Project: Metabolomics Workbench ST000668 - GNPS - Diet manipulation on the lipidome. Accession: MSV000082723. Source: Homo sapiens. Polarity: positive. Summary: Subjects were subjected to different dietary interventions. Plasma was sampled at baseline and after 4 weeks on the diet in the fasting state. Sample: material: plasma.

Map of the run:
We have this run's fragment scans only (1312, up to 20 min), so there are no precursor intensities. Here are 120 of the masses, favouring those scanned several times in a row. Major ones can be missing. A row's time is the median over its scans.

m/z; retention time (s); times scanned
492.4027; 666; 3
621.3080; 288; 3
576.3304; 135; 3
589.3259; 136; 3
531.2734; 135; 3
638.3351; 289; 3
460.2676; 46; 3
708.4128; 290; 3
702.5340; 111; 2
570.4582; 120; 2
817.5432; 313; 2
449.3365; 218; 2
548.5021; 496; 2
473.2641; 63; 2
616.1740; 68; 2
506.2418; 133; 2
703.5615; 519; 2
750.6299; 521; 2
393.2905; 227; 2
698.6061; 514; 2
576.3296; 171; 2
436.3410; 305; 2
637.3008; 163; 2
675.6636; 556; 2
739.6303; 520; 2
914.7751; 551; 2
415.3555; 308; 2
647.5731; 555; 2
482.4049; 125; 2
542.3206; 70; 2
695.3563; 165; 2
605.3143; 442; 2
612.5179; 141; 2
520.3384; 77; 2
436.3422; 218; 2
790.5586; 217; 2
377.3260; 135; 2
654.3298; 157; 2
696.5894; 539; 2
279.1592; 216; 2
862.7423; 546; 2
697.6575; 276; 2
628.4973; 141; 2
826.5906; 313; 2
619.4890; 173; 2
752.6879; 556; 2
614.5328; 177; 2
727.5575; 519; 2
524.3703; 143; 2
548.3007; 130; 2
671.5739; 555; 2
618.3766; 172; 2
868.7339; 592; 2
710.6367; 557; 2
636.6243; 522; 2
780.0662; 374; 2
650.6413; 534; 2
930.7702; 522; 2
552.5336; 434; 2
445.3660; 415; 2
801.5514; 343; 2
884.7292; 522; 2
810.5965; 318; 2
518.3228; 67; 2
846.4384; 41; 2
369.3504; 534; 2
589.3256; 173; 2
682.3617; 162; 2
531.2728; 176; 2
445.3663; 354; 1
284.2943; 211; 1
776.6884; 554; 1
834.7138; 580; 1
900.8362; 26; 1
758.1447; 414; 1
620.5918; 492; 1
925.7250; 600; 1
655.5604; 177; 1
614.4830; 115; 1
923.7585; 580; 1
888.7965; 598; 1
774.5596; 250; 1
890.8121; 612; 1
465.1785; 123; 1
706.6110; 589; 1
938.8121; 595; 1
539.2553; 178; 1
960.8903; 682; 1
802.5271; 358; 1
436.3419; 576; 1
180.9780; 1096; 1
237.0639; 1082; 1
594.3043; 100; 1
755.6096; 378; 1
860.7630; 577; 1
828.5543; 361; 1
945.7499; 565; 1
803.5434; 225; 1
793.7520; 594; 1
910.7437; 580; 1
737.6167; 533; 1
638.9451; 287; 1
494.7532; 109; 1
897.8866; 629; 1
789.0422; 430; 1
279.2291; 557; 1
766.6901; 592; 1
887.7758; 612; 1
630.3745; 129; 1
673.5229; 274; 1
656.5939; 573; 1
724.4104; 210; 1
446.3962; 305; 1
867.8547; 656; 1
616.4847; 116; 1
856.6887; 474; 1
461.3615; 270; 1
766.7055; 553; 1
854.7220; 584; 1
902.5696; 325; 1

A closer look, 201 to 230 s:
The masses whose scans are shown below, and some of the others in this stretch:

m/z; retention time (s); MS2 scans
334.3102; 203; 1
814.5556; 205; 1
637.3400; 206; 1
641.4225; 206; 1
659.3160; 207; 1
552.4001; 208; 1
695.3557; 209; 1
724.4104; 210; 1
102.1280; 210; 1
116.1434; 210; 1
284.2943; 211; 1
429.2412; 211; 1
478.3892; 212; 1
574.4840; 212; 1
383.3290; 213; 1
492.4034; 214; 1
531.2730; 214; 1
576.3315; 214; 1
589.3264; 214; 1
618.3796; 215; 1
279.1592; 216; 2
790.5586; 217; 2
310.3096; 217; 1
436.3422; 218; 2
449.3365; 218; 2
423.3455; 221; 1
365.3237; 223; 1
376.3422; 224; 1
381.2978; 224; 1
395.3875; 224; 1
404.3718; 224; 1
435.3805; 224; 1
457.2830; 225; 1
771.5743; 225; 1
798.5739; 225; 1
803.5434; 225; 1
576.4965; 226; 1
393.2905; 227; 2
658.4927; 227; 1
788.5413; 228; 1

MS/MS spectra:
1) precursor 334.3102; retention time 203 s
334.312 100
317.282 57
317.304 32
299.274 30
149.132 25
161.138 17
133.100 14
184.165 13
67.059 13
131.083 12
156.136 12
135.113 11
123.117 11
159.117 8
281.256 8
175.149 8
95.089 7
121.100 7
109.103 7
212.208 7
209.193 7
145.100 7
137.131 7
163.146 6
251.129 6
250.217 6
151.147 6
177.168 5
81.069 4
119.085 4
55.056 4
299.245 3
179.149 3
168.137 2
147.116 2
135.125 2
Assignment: Composition C22H40NO+; not identified further.

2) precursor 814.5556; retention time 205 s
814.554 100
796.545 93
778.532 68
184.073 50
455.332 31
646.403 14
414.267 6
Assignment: Best ion formula, uncertain: C44H81NO10P+. Likely class: Glycerophospholipids.
Peak assignments: 814.554 precursor; 796.545 C44H79NO9P+ (H2O lost); 184.073 C5H15NO4P+

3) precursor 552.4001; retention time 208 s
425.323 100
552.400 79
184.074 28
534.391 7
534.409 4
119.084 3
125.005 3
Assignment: Composition C28H59NO7P+; not identified further. A better scan would help confirm this.

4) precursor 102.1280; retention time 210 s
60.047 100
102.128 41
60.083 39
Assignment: Best ion formula, uncertain: C6H16N+. Some main peaks are unassigned, so the spectrum may be mixed.

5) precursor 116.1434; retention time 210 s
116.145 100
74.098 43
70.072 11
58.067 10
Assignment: Composition C7H18N+; not identified further. A better scan would help confirm this.

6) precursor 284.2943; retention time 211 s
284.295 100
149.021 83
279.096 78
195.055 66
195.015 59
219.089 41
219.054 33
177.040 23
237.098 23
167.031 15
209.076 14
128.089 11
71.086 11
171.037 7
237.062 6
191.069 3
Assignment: Composition C18H38NO+; not identified further. Some main peaks are unassigned, so the spectrum may be mixed.

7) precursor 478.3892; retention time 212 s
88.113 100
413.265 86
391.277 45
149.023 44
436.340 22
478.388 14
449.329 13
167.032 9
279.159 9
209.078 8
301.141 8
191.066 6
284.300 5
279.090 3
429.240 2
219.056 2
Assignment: Best ion formula, uncertain: C29H52NO4+. A better scan would help confirm this.
Peak assignments: 478.388 precursor; 436.340 C26H46NO4+ (C3H6 lost); 279.159 C16H23O4+ (C13H29N lost); 149.023 C8H5O3+; 88.113 C5H14N+

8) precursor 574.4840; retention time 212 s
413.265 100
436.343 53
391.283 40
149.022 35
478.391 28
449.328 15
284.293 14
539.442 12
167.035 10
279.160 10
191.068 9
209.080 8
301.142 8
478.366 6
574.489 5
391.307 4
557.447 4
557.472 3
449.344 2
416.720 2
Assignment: Best ion formula, uncertain: C36H64NO4+. A better scan would help confirm this.

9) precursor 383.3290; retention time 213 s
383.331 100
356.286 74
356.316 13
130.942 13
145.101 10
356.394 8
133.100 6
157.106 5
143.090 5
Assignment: Best ion formula, uncertain: C27H43O+.

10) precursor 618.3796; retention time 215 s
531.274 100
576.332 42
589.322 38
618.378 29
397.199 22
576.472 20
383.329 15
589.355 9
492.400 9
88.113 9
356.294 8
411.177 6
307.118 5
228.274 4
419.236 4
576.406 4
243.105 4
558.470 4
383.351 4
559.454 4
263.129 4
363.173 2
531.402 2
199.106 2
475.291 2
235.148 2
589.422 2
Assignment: Precursor loses C3H6 to 576.332. Small ions: 88.113 C5H14N+.

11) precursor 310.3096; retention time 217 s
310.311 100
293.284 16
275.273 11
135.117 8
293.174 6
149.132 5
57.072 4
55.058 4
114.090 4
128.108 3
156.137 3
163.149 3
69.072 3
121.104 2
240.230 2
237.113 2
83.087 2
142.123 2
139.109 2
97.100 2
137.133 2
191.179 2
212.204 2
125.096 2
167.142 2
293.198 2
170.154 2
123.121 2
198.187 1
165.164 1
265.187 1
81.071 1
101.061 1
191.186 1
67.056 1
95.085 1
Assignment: Likely the lipid FA 20:1 amide (C20H39NO, [M+H]+).
Peak assignments: 310.311 precursor; 293.284 C20H37O+ (NH3 lost); 275.273 C20H35+ (H2O + NH3 lost); 170.154 C10H20NO+ (C10H20 lost); 167.142 C11H19O+ (C9H21N lost); 165.164 C12H21+ (C8H19NO lost); 149.132 C11H17+; 142.123 C8H16NO+ (C12H24 lost); 137.133 C10H17+ (C10H23NO lost); 135.117 C10H15+; 128.108 C7H14NO+ (C13H26 lost); 125.096 C8H13O+ (C12H27N lost); 97.100 C7H13+; 95.085 C7H11+; 83.087 C6H11+; 81.071 C6H9+

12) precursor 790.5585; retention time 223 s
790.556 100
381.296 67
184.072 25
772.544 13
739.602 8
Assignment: Best ion formula, uncertain: C42H81NO10P+. A better scan would help confirm this.

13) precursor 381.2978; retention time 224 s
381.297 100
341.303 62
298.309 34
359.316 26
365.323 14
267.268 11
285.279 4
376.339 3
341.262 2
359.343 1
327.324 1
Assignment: Composition C21H42NaO4+; not identified further. This ion alone may not settle the call.

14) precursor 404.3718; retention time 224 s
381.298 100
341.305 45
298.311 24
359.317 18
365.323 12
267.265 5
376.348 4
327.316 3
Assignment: Best ion formula, uncertain: C23H50NO4+. Some main peaks are unassigned, so the spectrum may be mixed.

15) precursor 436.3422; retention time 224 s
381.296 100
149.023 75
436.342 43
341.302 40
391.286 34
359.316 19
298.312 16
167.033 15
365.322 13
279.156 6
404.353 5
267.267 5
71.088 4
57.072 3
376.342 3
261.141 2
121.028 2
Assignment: C26H46NO4+; most likely C26H42O4 as [M+NH4]+. No structure assigned. A better scan would help confirm this.
Peak assignments: 436.342 precursor; 391.286 C24H39O4+ (C2H7N lost); 359.316 C21H43O4+ (C5H3N lost); 298.312 C19H40NO+ (C7H6O3 lost); 267.267 C18H35O+ (C8H11NO3 lost); 167.033 C8H7O4+; 149.023 C8H5O3+

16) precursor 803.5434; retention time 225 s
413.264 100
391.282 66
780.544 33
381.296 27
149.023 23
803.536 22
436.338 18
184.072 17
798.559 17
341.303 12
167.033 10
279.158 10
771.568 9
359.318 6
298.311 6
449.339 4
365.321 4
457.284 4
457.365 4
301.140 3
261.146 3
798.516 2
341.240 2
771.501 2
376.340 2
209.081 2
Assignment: Best ion formula, uncertain: C48H76NaO8+.
Peak assignments: 803.536 precursor; 413.264 C24H38NaO4+; 381.296 C21H42NaO4+; 365.321 C27H41+; 359.318 C21H43O4+; 341.303 C21H41O3+; 167.033 C8H7O4+; 149.023 C8H5O3+

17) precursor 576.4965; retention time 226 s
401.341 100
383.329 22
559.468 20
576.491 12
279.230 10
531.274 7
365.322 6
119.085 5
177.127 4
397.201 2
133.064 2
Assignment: C36H66NO4+; most likely C36H62O4 as [M+NH4]+. No structure assigned. A better scan would help confirm this.
Peak assignments: 401.341 C27H45O2+ (C9H21NO2 lost); 279.230 C18H31O2+; 177.127 C12H17O+; 119.085 C9H11+

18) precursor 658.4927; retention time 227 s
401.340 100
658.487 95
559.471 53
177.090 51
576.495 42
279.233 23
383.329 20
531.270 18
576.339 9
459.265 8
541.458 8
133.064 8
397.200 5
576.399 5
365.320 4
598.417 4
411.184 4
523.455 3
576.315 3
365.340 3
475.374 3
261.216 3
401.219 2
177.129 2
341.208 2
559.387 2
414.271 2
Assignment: Candidate ion formulas, none certain: C40H69NO4P+, score 0.16.

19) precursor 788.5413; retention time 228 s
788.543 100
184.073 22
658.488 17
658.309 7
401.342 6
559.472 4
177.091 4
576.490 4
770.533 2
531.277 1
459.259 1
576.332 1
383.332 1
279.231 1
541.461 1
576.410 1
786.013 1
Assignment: Best ion formula, uncertain: C42H79NO10P+. A better scan would help confirm this.
Peak assignments: 788.543 precursor; 770.533 C42H77NO9P+ (H2O lost); 576.332 C28H51NO9P+; 559.472 C36H63O4+; 401.342 C27H45O2+; 383.332 C27H43O+; 184.073 C5H15NO4P+; 177.091 C11H13O2+

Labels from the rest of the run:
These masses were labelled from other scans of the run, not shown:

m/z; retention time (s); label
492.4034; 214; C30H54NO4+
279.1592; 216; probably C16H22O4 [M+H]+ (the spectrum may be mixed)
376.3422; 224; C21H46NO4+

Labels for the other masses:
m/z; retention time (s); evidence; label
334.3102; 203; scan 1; probably C22H40NO+
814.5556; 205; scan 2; tentatively C44H81NO10P+
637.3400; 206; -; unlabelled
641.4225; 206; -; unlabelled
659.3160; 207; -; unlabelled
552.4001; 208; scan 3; probably C28H59NO7P+
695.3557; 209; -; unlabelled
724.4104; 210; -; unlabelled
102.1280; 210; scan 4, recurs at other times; tentatively C6H16N+ (the spectrum may be mixed) (perhaps background, or a peak's tail)
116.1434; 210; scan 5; probably C7H18N+
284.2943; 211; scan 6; probably C18H38NO+ (the spectrum may be mixed)
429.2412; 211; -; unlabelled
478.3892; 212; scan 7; tentatively C29H52NO4+
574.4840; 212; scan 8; tentatively C36H64NO4+
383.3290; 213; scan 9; tentatively C27H43O+
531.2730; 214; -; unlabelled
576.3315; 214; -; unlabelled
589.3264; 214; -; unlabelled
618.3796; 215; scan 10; unlabelled
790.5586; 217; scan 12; tentatively C42H81NO10P+
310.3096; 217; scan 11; likely FA 20:1 amide, C20H39NO [M+H]+, usually a lab contaminant
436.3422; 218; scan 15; probably C26H42O4 [M+NH4]+
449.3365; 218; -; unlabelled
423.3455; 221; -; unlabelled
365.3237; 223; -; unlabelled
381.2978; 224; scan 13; probably C21H42NaO4+
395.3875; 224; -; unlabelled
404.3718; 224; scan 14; tentatively C23H50NO4+ (the spectrum may be mixed)
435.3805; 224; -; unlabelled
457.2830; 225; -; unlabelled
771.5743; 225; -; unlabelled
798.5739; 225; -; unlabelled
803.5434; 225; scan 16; tentatively C48H76NaO8+
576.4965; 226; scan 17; probably C36H62O4 [M+NH4]+
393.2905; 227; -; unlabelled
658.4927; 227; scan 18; unlabelled
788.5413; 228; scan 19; tentatively C42H79NO10P+